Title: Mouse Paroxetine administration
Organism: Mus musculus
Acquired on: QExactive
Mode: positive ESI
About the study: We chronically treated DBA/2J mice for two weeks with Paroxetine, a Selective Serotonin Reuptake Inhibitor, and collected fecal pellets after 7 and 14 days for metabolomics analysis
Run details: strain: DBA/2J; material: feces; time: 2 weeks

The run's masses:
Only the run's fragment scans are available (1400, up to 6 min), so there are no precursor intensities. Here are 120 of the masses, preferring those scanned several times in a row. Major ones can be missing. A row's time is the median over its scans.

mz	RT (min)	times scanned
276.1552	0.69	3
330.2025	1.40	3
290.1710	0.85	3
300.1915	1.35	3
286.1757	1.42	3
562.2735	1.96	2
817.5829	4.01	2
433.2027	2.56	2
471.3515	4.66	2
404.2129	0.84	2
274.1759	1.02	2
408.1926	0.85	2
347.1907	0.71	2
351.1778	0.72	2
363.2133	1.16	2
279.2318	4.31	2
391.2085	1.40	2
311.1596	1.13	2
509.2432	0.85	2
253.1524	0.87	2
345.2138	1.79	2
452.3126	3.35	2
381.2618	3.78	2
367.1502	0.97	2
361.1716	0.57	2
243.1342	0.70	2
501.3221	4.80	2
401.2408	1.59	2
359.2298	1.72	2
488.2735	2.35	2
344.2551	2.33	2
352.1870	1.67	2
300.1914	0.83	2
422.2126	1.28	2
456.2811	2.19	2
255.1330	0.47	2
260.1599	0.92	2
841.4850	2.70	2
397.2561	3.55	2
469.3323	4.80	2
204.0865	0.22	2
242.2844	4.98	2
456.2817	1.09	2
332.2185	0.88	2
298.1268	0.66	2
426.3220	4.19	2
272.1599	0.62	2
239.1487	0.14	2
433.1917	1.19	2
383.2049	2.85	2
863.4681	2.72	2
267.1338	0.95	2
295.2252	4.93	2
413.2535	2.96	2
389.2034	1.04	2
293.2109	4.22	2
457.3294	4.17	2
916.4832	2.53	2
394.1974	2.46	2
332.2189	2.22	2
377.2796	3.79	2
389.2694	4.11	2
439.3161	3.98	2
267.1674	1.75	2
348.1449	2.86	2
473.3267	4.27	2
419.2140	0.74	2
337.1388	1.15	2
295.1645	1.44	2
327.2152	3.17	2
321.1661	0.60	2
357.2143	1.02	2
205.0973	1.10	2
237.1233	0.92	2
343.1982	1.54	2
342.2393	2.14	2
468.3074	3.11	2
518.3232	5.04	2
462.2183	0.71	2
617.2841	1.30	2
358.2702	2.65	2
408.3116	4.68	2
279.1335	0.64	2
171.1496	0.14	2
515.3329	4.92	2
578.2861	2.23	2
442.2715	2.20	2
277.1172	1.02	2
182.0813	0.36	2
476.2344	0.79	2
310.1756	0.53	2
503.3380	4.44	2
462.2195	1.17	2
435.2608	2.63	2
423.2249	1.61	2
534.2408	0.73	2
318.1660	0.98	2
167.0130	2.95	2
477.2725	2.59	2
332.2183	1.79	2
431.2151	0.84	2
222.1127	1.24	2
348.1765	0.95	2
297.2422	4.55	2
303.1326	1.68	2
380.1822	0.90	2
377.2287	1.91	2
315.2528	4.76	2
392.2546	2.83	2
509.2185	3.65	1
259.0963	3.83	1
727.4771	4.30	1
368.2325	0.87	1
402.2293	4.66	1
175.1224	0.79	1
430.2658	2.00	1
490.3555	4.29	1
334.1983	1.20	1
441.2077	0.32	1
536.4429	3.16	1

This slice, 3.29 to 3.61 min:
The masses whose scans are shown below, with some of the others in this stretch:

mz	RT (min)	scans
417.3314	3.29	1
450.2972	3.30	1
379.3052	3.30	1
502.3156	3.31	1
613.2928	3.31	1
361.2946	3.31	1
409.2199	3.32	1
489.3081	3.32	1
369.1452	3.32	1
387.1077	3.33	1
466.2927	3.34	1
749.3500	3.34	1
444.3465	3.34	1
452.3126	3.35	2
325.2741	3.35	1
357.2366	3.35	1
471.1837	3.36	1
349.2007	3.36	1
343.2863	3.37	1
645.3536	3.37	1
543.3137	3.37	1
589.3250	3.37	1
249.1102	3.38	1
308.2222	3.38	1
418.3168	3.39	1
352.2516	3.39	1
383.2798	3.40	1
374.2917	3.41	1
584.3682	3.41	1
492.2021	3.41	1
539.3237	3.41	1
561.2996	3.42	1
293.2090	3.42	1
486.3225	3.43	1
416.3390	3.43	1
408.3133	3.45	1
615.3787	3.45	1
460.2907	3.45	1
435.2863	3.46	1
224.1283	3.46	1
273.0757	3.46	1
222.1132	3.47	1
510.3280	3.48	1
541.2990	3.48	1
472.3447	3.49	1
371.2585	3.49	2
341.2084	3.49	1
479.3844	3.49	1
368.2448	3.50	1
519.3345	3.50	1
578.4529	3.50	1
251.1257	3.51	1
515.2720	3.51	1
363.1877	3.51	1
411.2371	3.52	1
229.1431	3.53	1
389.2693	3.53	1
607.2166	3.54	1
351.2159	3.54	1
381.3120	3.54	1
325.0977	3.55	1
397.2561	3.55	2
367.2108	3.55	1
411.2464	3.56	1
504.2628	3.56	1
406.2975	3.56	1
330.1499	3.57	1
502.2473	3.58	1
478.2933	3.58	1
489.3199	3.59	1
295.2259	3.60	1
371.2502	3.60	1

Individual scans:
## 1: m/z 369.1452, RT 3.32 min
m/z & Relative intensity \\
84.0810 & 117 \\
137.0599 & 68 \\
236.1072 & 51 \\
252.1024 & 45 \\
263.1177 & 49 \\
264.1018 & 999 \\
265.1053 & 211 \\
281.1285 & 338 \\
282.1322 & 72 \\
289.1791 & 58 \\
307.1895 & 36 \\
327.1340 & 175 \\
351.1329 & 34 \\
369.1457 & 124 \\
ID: C20H21N2O5+; most likely C20H20N2O5 as [M+H]+. No structure assigned.
Ranked candidates for C20H20N2O5 [M+H]+: CC(=O)NC(CCCCN1C(=O)c2cccc3cccc(c23)C1=O)C(=O)O (in silico) 15%; something else 85%
Assigned peaks: m/z 84.0810 C5H10N+; m/z 137.0599 C8H9O2+; m/z 236.1072 C16H14NO+; m/z 252.1024 C16H14NO2+; m/z 263.1177 C17H15N2O+; m/z 264.1018 C17H14NO2+; m/z 281.1285 C17H17N2O2+ (C3H4O3 lost); m/z 327.1340 C18H19N2O4+ (C2H2O lost); m/z 369.1457 C20H21N2O5+ precursor

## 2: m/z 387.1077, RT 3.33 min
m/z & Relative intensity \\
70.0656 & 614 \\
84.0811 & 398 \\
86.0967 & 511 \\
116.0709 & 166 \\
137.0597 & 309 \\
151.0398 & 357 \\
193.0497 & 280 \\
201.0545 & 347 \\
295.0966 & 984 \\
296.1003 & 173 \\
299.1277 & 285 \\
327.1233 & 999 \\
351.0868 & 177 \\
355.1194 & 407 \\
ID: Losses from the precursor: 2 H2O to 351.0868. By mass alone: 116.0709 C5H10NO2+, 86.0967 C5H12N+, 84.0811 C5H10N+, 70.0656 C4H8N+. Often a marker: 86.0967 (leucine or isoleucine immonium), 84.0811 (lysine or pipecolate immonium), 70.0656 (proline immonium); isomers are possible. Formula: undetermined. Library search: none.

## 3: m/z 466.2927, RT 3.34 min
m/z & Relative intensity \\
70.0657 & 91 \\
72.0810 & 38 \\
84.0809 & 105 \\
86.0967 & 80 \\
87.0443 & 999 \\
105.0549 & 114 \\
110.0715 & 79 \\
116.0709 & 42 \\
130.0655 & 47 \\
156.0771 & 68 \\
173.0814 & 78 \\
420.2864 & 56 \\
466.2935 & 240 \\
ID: By mass alone: 105.0549 C4H9O3+, 87.0443 C4H7O2+, 86.0967 C5H12N+, 84.0809 C5H10N+, 70.0657 C4H8N+. Formula candidates: C24H40N3O6+, score 0.42. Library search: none.

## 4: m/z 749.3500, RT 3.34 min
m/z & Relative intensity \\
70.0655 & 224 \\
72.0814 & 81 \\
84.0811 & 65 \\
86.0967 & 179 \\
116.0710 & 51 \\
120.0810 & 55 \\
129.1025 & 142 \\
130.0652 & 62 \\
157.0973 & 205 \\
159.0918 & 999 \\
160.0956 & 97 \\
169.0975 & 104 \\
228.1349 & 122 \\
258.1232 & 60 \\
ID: Tentatively CSCCC(NC(=O)C(Cc1c[nH]c2ccccc12)NC(=O)C(Cc1c[nH]c2ccccc12)NC(=O)C(C)NC(=O)C(NC(=O)CN)C(C)C)C(=O)O or a related isomer (C37H48N8O7S, [M+H]+). Class: Polypeptides.
Ranked candidates for C37H48N8O7S [M+H]+: CSCCC(NC(=O)C(Cc1c[nH]c2ccccc12)NC(=O)C(Cc1c[nH]c2ccccc12)NC(=O)C(C)NC(=O)C(NC(=O)CN)C(C)C)C(=O)O 25%; something else 75%
Assigned peaks: m/z 70.0655 C4H8N+; m/z 72.0814 C4H10N+; m/z 84.0811 C5H10N+; m/z 86.0967 C5H12N+; m/z 116.0710 C5H10NO2+; m/z 120.0810 C8H10N+; m/z 129.1025 C6H13N2O+; m/z 130.0652 C9H8N+; m/z 157.0973 C7H13N2O2+; m/z 159.0918 C10H11N2+; m/z 228.1349 C10H18N3O3+

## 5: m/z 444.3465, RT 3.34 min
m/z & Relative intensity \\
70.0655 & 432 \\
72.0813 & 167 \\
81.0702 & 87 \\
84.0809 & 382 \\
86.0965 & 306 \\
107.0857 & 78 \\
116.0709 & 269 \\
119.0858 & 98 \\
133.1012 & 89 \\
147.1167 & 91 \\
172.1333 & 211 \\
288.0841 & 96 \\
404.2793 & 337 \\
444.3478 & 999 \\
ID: Best ion formula, uncertain: C28H46NO3+.
Assigned peaks: m/z 70.0655 C4H8N+; m/z 72.0813 C4H10N+; m/z 81.0702 C6H9+; m/z 84.0809 C5H10N+; m/z 86.0965 C5H12N+; m/z 107.0857 C8H11+; m/z 116.0709 C5H10NO2+; m/z 119.0858 C9H11+; m/z 133.1012 C10H13+; m/z 147.1167 C11H15+; m/z 172.1333 C9H18NO2+; m/z 444.3478 C28H46NO3+ precursor

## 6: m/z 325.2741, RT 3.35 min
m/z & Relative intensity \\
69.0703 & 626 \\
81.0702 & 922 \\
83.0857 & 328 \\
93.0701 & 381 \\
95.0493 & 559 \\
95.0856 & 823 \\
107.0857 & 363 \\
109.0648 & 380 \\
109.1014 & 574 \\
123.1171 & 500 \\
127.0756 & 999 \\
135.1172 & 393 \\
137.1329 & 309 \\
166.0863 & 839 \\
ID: By mass alone: 137.1329 C10H17+, 135.1172 C10H15+, 127.0756 C7H11O2+, 123.1171 C9H15+, 109.1014 C8H13+, 107.0857 C8H11+, 95.0856 C7H11+, 93.0701 C7H9+, 83.0857 C6H11+, 81.0702 C6H9+, 69.0703 C5H9+. Formula: undetermined. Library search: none.

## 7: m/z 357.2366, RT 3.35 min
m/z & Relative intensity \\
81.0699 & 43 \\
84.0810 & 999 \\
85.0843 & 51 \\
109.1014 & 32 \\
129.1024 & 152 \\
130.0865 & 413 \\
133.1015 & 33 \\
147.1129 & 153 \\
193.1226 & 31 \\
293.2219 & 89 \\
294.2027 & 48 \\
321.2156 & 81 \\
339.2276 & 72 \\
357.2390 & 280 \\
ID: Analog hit: FA 11:1 amide of lysine | [M+H]+ | delta +43.9898 | +CO2. 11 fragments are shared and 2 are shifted. So [M+H]+ of C18H32N2O5. Most simply a carboxyl group added, position undetermined. The link is tentative.
Assigned peaks: m/z 81.0699 C6H9+; m/z 84.0810 C5H10N+; m/z 129.1024 C6H13N2O+; m/z 130.0865 C6H12NO2+; m/z 147.1129 C6H15N2O2+; m/z 193.1226 C12H17O2+; m/z 357.2390 C18H33N2O5+ precursor

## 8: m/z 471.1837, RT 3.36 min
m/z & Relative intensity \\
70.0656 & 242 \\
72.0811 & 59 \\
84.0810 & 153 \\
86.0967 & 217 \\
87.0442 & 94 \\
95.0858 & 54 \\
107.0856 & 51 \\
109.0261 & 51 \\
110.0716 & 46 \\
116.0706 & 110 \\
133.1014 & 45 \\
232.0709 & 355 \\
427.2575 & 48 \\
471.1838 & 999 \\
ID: By mass alone: 133.1014 C10H13+, 116.0706 C5H10NO2+, 107.0856 C8H11+, 95.0858 C7H11+, 87.0442 C4H7O2+, 86.0967 C5H12N+, 84.0810 C5H10N+, 72.0811 C4H10N+, 70.0656 C4H8N+. Often a marker: 86.0967 (leucine or isoleucine immonium), 84.0810 (lysine or pipecolate immonium), 70.0656 (proline immonium); isomers are possible. Formula: undetermined. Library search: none.

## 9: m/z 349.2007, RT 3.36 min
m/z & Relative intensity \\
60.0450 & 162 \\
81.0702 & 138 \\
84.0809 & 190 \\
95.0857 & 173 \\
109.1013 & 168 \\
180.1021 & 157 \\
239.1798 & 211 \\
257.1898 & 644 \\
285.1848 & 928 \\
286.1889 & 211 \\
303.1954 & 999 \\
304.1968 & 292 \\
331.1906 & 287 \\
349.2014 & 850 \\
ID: Losses from the precursor: H2O to 331.1906, CH2O2 to 303.1954, CH2O2 + H2O to 285.1848. By mass alone: 109.1013 C8H13+, 95.0857 C7H11+, 84.0809 C5H10N+, 81.0702 C6H9+, 60.0450 C2H6NO+. Often a marker: 84.0809 (lysine or pipecolate immonium); isomers are possible. Formula: undetermined. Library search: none.

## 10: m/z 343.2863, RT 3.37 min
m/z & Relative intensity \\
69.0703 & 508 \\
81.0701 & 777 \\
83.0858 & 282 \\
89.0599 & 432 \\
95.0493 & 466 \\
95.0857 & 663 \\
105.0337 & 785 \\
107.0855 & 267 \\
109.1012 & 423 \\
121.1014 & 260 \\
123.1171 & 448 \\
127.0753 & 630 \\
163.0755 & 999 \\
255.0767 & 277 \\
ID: By mass alone: 123.1171 C9H15+, 121.1014 C9H13+, 109.1012 C8H13+, 107.0855 C8H11+, 95.0857 C7H11+, 89.0599 C4H9O2+, 83.0858 C6H11+, 81.0701 C6H9+, 69.0703 C5H9+. Often a marker: 89.0599 (polyethylene glycol unit); isomers are possible. Formula: undetermined. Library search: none.

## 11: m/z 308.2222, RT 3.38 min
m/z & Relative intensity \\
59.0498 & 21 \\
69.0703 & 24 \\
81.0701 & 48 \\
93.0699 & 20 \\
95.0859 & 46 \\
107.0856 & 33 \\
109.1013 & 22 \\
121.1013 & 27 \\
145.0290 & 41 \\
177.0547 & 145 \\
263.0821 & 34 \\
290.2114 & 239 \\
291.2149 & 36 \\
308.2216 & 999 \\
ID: Ion formula C18H30NO3+; adduct and structure open.
Assigned peaks: m/z 59.0498 C3H7O+; m/z 69.0703 C5H9+; m/z 81.0701 C6H9+; m/z 93.0699 C7H9+; m/z 95.0859 C7H11+; m/z 107.0856 C8H11+; m/z 109.1013 C8H13+; m/z 121.1013 C9H13+; m/z 145.0290 C9H5O2+; m/z 290.2114 C18H28NO2+ (H2O lost); m/z 308.2216 C18H30NO3+ precursor

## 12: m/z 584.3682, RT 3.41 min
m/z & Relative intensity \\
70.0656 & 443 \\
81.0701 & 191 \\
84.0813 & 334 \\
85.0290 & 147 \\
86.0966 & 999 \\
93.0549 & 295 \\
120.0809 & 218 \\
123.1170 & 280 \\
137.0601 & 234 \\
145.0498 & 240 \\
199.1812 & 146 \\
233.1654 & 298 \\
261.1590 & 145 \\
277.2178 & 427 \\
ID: By mass alone: 123.1170 C9H15+, 120.0809 C8H10N+, 93.0549 C3H9O3+, 86.0966 C5H12N+, 85.0290 C4H5O2+, 84.0813 C5H10N+, 81.0701 C6H9+, 70.0656 C4H8N+. Often a marker: 120.0809 (phenylalanine immonium), 86.0966 (leucine or isoleucine immonium), 84.0813 (lysine or pipecolate immonium); isomers are possible. Formula: undetermined. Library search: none.

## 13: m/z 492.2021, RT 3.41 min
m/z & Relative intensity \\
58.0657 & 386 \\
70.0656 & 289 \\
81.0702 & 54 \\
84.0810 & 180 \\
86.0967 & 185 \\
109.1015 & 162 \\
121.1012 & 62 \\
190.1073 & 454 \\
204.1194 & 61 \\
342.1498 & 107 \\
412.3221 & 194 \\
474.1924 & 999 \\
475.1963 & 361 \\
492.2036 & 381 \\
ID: Formula only (level 4): ion C28H30NO7+; adduct uncertain.
Assigned peaks: m/z 58.0657 C3H8N+; m/z 70.0656 C4H8N+; m/z 81.0702 C6H9+; m/z 84.0810 C5H10N+; m/z 86.0967 C5H12N+; m/z 109.1015 C8H13+; m/z 121.1012 C9H13+; m/z 190.1073 C8H16NO4+; m/z 342.1498 C23H20NO2+; m/z 474.1924 C28H28NO6+ (H2O lost); m/z 492.2036 C28H30NO7+ precursor

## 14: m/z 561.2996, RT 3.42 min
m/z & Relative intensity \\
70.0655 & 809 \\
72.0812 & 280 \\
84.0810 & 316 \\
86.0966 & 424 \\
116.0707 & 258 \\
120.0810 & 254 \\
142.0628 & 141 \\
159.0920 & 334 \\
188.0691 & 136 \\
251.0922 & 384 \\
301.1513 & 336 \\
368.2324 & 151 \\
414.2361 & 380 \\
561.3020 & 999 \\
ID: By mass alone: 159.0920 C10H11N2+, 120.0810 C8H10N+, 116.0707 C5H10NO2+, 86.0966 C5H12N+, 84.0810 C5H10N+, 72.0812 C4H10N+, 70.0655 C4H8N+. Often a marker: 159.0920 (tryptophan immonium), 120.0810 (phenylalanine immonium), 86.0966 (leucine or isoleucine immonium); isomers are possible. Formula: undetermined. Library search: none.

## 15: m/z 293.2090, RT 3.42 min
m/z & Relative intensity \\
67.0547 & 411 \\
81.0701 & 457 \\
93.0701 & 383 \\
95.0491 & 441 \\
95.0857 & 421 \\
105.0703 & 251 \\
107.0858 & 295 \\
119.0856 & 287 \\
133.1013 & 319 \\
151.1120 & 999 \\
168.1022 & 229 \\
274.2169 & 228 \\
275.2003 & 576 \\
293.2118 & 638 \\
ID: By mass alone: 95.0857 C7H11+, 93.0701 C7H9+, 81.0701 C6H9+, 67.0547 C5H7+. Formula: undetermined. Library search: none.

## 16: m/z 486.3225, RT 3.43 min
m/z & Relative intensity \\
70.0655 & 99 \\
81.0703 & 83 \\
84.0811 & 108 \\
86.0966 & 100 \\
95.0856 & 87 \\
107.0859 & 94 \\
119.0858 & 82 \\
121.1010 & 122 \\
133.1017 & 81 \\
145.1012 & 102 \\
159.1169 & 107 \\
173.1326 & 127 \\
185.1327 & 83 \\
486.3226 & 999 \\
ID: Formula candidates: C29H44NO5+, score 0.76. Under C29H44NO5+: assigned product ions: 185.1327 C14H17+, 173.1326 C13H17+, 159.1169 C12H15+, 145.1012 C11H13+, 133.1017 C10H13+, 121.1010 C9H13+, 119.0858 C9H11+, 107.0859 C8H11+, 95.0856 C7H11+, 86.0966 C5H12N+, 84.0811 C5H10N+, 81.0703 C6H9+, 70.0655 C4H8N+. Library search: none.

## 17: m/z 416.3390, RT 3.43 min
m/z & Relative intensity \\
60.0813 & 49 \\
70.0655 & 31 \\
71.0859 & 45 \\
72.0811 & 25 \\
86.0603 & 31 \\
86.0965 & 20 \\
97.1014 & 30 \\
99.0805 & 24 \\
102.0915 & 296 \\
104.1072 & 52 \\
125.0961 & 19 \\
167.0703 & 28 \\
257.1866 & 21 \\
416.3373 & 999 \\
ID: Best ion formula, uncertain: C23H46NO5+.
Assigned peaks: m/z 60.0813 C3H10N+; m/z 70.0655 C4H8N+; m/z 71.0859 C5H11+; m/z 72.0811 C4H10N+; m/z 86.0603 C4H8NO+; m/z 86.0965 C5H12N+; m/z 97.1014 C7H13+; m/z 99.0805 C6H11O+; m/z 102.0915 C5H12NO+; m/z 104.1072 C5H14NO+; m/z 125.0961 C8H13O+; m/z 167.0703 C9H11O3+; m/z 416.3373 C23H46NO5+ precursor

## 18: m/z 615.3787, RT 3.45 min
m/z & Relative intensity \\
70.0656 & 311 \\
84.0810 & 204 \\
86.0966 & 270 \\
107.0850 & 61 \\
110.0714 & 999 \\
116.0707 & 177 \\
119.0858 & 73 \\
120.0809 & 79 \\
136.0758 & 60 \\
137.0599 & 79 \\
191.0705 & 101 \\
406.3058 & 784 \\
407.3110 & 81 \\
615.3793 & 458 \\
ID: C33H51N4O7+; most likely C33H50N4O7 as [M+H]+. No structure assigned. Class: Carboxylic acids and derivatives.
Ranked candidates for C33H50N4O7 [M+H]+: O=C(O)CCCCCCCCCCCCCCCCC(=O)NC(Cc1cnc[nH]1)C(=O)NC(Cc1ccc(O)cc1)C(=O)O (in silico) 17%; something else 83%
Assigned peaks: m/z 70.0656 C4H8N+; m/z 84.0810 C5H10N+; m/z 86.0966 C5H12N+; m/z 107.0850 C8H11+; m/z 110.0714 C5H8N3+; m/z 116.0707 C5H10NO2+; m/z 119.0858 C9H11+; m/z 120.0809 C8H10N+; m/z 136.0758 C8H10NO+; m/z 137.0599 C8H9O2+; m/z 191.0705 C11H11O3+; m/z 406.3058 C23H40N3O3+; m/z 615.3793 C33H51N4O7+ precursor

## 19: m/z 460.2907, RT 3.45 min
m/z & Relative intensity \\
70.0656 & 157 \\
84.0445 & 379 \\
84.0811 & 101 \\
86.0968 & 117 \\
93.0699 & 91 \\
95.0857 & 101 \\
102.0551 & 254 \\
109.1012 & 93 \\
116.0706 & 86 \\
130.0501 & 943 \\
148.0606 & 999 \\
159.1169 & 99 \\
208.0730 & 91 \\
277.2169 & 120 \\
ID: C23H42NO8+; most likely C23H41NO8 as [M+H]+. No structure assigned. Class: Carboxylic acids and derivatives.
Assigned peaks: m/z 70.0656 C4H8N+; m/z 84.0445 C4H6NO+; m/z 84.0811 C5H10N+; m/z 86.0968 C5H12N+; m/z 93.0699 C7H9+; m/z 95.0857 C7H11+; m/z 102.0551 C4H8NO2+; m/z 109.1012 C8H13+; m/z 116.0706 C5H10NO2+; m/z 130.0501 C5H8NO3+; m/z 148.0606 C5H10NO4+; m/z 159.1169 C12H15+; m/z 277.2169 C18H29O2+

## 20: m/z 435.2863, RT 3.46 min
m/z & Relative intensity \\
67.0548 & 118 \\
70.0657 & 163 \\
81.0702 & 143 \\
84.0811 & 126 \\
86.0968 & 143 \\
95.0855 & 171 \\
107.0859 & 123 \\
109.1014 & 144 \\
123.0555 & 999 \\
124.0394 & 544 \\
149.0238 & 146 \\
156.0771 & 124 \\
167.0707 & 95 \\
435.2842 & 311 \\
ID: Ion formula C24H39N2O5+; adduct and structure open. This ion alone may not settle the call.
Assigned peaks: m/z 67.0548 C5H7+; m/z 70.0657 C4H8N+; m/z 81.0702 C6H9+; m/z 84.0811 C5H10N+; m/z 86.0968 C5H12N+; m/z 95.0855 C7H11+; m/z 107.0859 C8H11+; m/z 109.1014 C8H13+; m/z 123.0555 C6H7N2O+; m/z 124.0394 C6H6NO2+; m/z 149.0238 C8H5O3+; m/z 167.0707 C9H11O3+; m/z 435.2842 C24H39N2O5+ precursor

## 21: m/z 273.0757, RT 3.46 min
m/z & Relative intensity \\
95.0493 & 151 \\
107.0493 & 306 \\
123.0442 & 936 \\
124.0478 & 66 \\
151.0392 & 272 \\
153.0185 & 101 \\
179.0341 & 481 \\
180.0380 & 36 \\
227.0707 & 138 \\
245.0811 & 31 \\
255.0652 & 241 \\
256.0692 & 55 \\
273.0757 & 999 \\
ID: Tentatively BIDD:ER0071, O=C1c2c(O)cc(O)cc2OCC1c1ccc(O)cc1 (C15H12O5, [M+H]+). Class: Isoflavonoids.
Ranked candidates for C15H12O5 [M+H]+: BIDD:ER0071, O=C1c2c(O)cc(O)cc2OCC1c1ccc(O)cc1 53%; 6-Hydroxydihydrodaidzein, O=C1c2cc(O)c(O)cc2OCC1c1ccc(O)cc1 18%; 8-Hydroxydihydrodaidzein, O=C1c2ccc(O)c(O)c2OCC1c1ccc(O)cc1 5%; 7,8-dihydroxy-3-(4-hydroxyphenyl)-3,4-dihydrochromen-2-one, O=C1Oc2c(ccc(O)c2O)CC1c1ccc(O)cc1 4%; something else 20%
Assigned peaks: m/z 95.0493 C6H7O+; m/z 107.0493 C7H7O+; m/z 123.0442 C7H7O2+; m/z 151.0392 C8H7O3+; m/z 153.0185 C7H5O4+; m/z 179.0341 C9H7O4+ (C6H6O lost); m/z 227.0707 C14H11O3+ (CH2O2 lost); m/z 255.0652 C15H11O4+ (H2O lost); m/z 273.0757 C15H13O5+ precursor

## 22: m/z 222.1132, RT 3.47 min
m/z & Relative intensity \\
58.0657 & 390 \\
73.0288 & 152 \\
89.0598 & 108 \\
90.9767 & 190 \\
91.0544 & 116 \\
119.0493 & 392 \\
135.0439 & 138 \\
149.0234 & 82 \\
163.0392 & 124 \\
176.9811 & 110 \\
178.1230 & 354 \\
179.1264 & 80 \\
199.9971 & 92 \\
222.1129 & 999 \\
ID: Best ion formula, uncertain: C12H16NO3+.
Assigned peaks: m/z 58.0657 C3H8N+; m/z 73.0288 C3H5O2+; m/z 91.0544 C7H7+; m/z 119.0493 C8H7O+; m/z 135.0439 C8H7O2+ (C4H9NO lost); m/z 149.0234 C8H5O3+ (C4H11N lost); m/z 163.0392 C9H7O3+ (C3H9N lost); m/z 178.1230 C11H16NO+ (CO2 lost); m/z 222.1129 C12H16NO3+ precursor

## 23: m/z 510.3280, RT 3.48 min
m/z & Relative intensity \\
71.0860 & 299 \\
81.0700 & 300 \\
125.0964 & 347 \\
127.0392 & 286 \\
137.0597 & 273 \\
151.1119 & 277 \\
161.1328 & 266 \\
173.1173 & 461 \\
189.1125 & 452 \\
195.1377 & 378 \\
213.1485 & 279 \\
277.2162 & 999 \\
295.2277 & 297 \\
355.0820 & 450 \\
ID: C24H48NO10+; most likely C24H44O10 as [M+NH4]+. No structure assigned.
Assigned peaks: m/z 71.0860 C5H11+; m/z 81.0700 C6H9+; m/z 125.0964 C8H13O+; m/z 127.0392 C6H7O3+; m/z 137.0597 C8H9O2+; m/z 151.1119 C10H15O+; m/z 161.1328 C12H17+; m/z 173.1173 C9H17O3+; m/z 189.1125 C9H17O4+; m/z 195.1377 C12H19O2+; m/z 213.1485 C12H21O3+; m/z 277.2162 C18H29O2+

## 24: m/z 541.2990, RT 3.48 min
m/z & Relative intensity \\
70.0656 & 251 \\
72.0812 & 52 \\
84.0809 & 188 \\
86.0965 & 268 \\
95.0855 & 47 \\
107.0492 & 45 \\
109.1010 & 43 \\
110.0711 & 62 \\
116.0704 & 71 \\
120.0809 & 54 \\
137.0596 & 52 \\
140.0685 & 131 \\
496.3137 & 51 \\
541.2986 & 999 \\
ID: By mass alone: 120.0809 C8H10N+, 116.0704 C5H10NO2+, 110.0711 C5H8N3+, 109.1010 C8H13+, 95.0855 C7H11+, 86.0965 C5H12N+, 84.0809 C5H10N+, 72.0812 C4H10N+, 70.0656 C4H8N+. Often a marker: 120.0809 (phenylalanine immonium), 110.0711 (histidine immonium), 86.0965 (leucine or isoleucine immonium); isomers are possible. Formula: undetermined. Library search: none.

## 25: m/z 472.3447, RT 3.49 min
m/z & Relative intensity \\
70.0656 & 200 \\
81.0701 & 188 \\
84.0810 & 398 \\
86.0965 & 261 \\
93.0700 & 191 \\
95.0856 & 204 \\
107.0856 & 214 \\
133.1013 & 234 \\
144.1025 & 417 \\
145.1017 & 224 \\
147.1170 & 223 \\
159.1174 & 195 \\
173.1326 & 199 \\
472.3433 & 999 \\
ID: Best ion formula, uncertain: C29H46NO4+. This ion alone may not settle the call.
Assigned peaks: m/z 81.0701 C6H9+; m/z 93.0700 C7H9+; m/z 95.0856 C7H11+; m/z 107.0856 C8H11+; m/z 133.1013 C10H13+; m/z 145.1017 C11H13+; m/z 147.1170 C11H15+; m/z 159.1174 C12H15+; m/z 173.1326 C13H17+; m/z 472.3433 C29H46NO4+ precursor

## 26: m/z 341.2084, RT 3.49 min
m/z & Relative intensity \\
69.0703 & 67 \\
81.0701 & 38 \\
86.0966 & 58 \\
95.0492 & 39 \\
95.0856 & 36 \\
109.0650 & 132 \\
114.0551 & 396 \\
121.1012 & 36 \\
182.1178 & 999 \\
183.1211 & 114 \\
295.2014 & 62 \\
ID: C17H29N2O5+; most likely C17H28N2O5 as [M+H]+. No structure assigned. A better scan would help confirm this.
Assigned peaks: m/z 69.0703 C5H9+; m/z 86.0966 C5H12N+; m/z 109.0650 C7H9O+; m/z 114.0551 C5H8NO2+; m/z 182.1178 C10H16NO2+; m/z 295.2014 C16H27N2O3+ (CH2O2 lost)

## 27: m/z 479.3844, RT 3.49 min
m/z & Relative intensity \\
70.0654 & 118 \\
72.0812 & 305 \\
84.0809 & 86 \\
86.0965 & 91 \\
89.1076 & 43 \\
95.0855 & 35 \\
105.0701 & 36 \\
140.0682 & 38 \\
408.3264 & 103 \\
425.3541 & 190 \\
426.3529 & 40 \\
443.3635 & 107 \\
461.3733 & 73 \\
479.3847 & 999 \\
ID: [M+H]+ of C28H50N2O4; probably Putrescine-CA, CC(CCC(=O)NCCCCN)C1CCC2C3C(O)CC4CC(O)CCC4(C)C3CC(O)C12C or a near isomer. Class: Steroids and steroid derivatives.
Ranked candidates for C28H50N2O4 [M+H]+: Putrescine-CA, CC(CCC(=O)NCCCCN)C1CCC2C3C(O)CC4CC(O)CCC4(C)C3CC(O)C12C 22%; CC(CCC(=O)NCCCCN)C1C(O)CC2C3C(O)CC4CC(O)CCC4(C)C3CCC21C (in silico) 6%; something else 72%
Assigned peaks: m/z 70.0654 C4H8N+; m/z 72.0812 C4H10N+; m/z 84.0809 C5H10N+; m/z 86.0965 C5H12N+; m/z 89.1076 C4H13N2+; m/z 95.0855 C7H11+; m/z 105.0701 C8H9+; m/z 408.3264 C28H42NO+; m/z 425.3541 C28H45N2O+ (3 H2O lost); m/z 443.3635 C28H47N2O2+ (2 H2O lost); m/z 461.3733 C28H49N2O3+ (H2O lost); m/z 479.3847 C28H51N2O4+ precursor

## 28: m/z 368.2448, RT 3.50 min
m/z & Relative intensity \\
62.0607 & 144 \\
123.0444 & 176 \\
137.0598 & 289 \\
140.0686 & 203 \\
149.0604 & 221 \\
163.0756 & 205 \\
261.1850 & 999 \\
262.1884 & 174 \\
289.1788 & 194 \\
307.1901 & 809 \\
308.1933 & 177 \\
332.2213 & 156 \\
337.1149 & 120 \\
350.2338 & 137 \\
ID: Losses from the precursor: H2O to 350.2338. Formula candidates: C20H34NO5+, score 0.79. Under C20H34NO5+: assigned ions: 350.2338 C20H32NO4+, 332.2213 C20H30NO3+, 307.1901 C18H27O4+, 289.1788 C18H25O3+, 261.1850 C17H25O2+, 163.0756 C10H11O2+, 149.0604 C9H9O2+, 137.0598 C8H9O2+, 123.0444 C7H7O2+, 62.0607 C2H8NO+. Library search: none.

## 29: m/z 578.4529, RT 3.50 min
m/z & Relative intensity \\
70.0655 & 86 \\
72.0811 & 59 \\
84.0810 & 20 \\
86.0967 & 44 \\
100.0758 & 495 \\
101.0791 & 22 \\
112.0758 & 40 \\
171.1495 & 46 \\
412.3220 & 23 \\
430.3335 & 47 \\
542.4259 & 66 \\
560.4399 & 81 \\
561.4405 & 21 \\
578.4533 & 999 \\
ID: C33H60N3O5+; most likely C33H59N3O5 as [M+H]+. No structure assigned. Class: Steroids and steroid derivatives.
Ranked candidates for C33H59N3O5 [M+H]+: CC(=O)NCCCCNCCCNC(=O)CCC(C)C1CCC2C3C(O)C(O)C4CC(O)CCC4(C)C3CCC12C 12%; N-acetyl-spermidine-CA, CC(=O)NCCCCNCCCNC(=O)CCC(C)C1CCC2C3C(O)CC4CC(O)CCC4(C)C3CC(O)C12C 9%; CC(=O)NCCCNCCCCNC(=O)CCC(C)C1CCC2C3C(O)CC4CC(O)CCC4(C)C3CC(O)C12C (in silico) 3%; something else 76%
Assigned peaks: m/z 70.0655 C4H8N+; m/z 72.0811 C4H10N+; m/z 84.0810 C5H10N+; m/z 86.0967 C5H12N+; m/z 100.0758 C5H10NO+; m/z 112.0758 C6H10NO+; m/z 171.1495 C9H19N2O+; m/z 430.3335 C27H44NO3+; m/z 560.4399 C33H58N3O4+ (H2O lost); m/z 578.4533 C33H60N3O5+ precursor

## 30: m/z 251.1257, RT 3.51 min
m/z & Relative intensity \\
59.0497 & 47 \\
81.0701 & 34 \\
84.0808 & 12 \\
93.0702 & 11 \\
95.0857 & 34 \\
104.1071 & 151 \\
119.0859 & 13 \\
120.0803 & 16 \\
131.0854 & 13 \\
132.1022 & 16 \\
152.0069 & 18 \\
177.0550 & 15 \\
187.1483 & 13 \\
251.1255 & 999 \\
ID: By mass alone: 132.1022 C6H14NO2+, 131.0854 C10H11+, 120.0803 C8H10N+, 104.1071 C5H14NO+, 95.0857 C7H11+, 93.0702 C7H9+, 84.0808 C5H10N+, 81.0701 C6H9+, 59.0497 C3H7O+. Often a marker: 104.1071 (choline); isomers are possible. Formula: undetermined. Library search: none.

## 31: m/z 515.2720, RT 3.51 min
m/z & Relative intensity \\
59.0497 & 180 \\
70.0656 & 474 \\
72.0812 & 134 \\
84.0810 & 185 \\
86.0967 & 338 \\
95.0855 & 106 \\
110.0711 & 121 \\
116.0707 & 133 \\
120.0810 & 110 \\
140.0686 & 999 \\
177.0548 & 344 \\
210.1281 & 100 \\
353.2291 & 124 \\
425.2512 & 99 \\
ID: By mass alone: 120.0810 C8H10N+, 116.0707 C5H10NO2+, 110.0711 C5H8N3+, 95.0855 C7H11+, 86.0967 C5H12N+, 84.0810 C5H10N+, 72.0812 C4H10N+, 70.0656 C4H8N+, 59.0497 C3H7O+. Often a marker: 86.0967 (leucine or isoleucine immonium), 84.0810 (lysine or pipecolate immonium), 70.0656 (proline immonium); isomers are possible. Formula: undetermined. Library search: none.

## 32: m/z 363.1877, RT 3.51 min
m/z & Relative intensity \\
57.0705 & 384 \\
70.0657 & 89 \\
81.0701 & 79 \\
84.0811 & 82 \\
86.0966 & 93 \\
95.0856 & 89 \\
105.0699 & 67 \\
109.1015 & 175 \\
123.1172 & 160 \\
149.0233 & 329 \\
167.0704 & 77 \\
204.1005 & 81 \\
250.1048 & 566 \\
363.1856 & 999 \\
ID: By mass alone: 123.1172 C9H15+, 109.1015 C8H13+, 105.0699 C8H9+, 95.0856 C7H11+, 86.0966 C5H12N+, 84.0811 C5H10N+, 81.0701 C6H9+, 70.0657 C4H8N+, 57.0705 C4H9+. Often a marker: 86.0966 (leucine or isoleucine immonium), 70.0657 (proline immonium); isomers are possible. Formula: undetermined. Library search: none.

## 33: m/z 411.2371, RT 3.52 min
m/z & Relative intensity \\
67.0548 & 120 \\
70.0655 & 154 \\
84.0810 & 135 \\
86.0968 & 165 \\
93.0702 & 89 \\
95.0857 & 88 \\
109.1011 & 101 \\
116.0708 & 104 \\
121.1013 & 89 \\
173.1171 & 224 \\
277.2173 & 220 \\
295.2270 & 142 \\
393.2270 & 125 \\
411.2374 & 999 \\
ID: Losses from the precursor: H2O to 393.2270. By mass alone: 121.1013 C9H13+, 116.0708 C5H10NO2+, 109.1011 C8H13+, 95.0857 C7H11+, 93.0702 C7H9+, 86.0968 C5H12N+, 84.0810 C5H10N+, 70.0655 C4H8N+, 67.0548 C5H7+. Often a marker: 86.0968 (leucine or isoleucine immonium), 84.0810 (lysine or pipecolate immonium), 70.0655 (proline immonium); isomers are possible. Formula candidates: C23H31N4O3+, score 0.12. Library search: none.

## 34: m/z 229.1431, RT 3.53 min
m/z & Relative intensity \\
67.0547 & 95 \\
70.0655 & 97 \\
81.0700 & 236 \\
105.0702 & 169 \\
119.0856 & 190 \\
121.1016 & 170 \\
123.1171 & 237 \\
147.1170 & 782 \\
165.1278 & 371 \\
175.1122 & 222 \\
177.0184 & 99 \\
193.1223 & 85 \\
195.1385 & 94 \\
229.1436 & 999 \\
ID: Losses from the precursor: 2 H2O to 193.1223, 3 H2O to 175.1122, CH2O2 + H2O to 165.1278. By mass alone: 165.1278 C11H17O+, 123.1171 C9H15+, 121.1016 C9H13+, 81.0700 C6H9+, 70.0655 C4H8N+, 67.0547 C5H7+. Formula: undetermined. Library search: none.

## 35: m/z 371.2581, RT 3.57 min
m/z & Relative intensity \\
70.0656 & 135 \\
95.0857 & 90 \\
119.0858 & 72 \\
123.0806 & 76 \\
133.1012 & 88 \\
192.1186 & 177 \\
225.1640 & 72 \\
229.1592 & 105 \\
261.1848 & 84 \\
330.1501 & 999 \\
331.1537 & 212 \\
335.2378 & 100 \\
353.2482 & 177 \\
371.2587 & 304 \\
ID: Losses from the precursor: H2O to 353.2482, 2 H2O to 335.2378. By mass alone: 133.1012 C10H13+, 119.0858 C9H11+, 95.0857 C7H11+, 70.0656 C4H8N+. Formula: undetermined. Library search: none.

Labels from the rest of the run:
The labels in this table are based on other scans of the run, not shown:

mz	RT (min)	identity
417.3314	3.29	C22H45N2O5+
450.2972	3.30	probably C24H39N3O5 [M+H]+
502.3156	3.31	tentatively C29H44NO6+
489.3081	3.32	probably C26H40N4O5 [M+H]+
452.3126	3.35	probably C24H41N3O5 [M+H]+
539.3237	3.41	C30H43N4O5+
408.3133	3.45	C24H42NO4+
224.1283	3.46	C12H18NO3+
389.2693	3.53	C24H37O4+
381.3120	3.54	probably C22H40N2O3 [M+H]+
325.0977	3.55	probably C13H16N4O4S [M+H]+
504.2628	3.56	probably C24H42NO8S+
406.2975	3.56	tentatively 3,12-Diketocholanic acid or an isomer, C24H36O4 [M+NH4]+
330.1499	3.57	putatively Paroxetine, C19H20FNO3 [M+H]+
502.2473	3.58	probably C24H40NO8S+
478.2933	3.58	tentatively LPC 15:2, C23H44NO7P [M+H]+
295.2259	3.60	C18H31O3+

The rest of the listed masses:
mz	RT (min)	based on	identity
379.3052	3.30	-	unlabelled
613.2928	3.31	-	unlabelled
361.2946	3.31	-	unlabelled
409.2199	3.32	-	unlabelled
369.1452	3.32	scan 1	probably C20H20N2O5 [M+H]+
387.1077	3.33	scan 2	unlabelled
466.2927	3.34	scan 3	unlabelled
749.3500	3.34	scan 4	tentatively CSCCC(NC(=O)C(Cc1c[nH]c2ccccc12)NC(=O)C(Cc1c[nH]c2ccccc12)NC(=O)C(C)NC(=O)C(NC(=O)CN)C(C)C)C(=O)O or an isomer, C37H48N8O7S [M+H]+
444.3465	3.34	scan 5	tentatively C28H46NO3+
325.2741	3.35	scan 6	unlabelled
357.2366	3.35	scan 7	probably C18H32N2O5 [M+H]+
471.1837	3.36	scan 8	unlabelled
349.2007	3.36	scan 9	unlabelled
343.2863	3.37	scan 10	unlabelled
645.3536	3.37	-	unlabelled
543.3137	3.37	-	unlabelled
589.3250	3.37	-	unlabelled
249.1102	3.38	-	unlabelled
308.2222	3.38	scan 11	C18H30NO3+
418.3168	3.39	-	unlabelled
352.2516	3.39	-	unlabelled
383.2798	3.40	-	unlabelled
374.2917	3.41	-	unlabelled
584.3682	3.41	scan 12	unlabelled
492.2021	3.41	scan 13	C28H30NO7+
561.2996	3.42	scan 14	unlabelled
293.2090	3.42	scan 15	unlabelled
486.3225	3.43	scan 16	unlabelled
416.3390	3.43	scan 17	tentatively C23H46NO5+
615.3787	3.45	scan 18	probably C33H50N4O7 [M+H]+
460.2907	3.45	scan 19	probably C23H41NO8 [M+H]+
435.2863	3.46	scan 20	probably C24H39N2O5+
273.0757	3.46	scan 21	tentatively BIDD:ER0071, C15H12O5 [M+H]+
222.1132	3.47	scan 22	tentatively C12H16NO3+
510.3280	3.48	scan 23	probably C24H44O10 [M+NH4]+
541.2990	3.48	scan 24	unlabelled
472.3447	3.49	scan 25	tentatively C29H46NO4+
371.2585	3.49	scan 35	unlabelled
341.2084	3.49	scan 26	probably C17H28N2O5 [M+H]+
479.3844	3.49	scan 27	likely Putrescine-CA or an isomer, C28H50N2O4 [M+H]+
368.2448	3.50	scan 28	unlabelled
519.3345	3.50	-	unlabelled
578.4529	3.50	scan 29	probably C33H59N3O5 [M+H]+
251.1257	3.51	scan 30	unlabelled
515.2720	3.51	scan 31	unlabelled
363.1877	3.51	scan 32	unlabelled
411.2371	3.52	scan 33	unlabelled
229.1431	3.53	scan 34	unlabelled
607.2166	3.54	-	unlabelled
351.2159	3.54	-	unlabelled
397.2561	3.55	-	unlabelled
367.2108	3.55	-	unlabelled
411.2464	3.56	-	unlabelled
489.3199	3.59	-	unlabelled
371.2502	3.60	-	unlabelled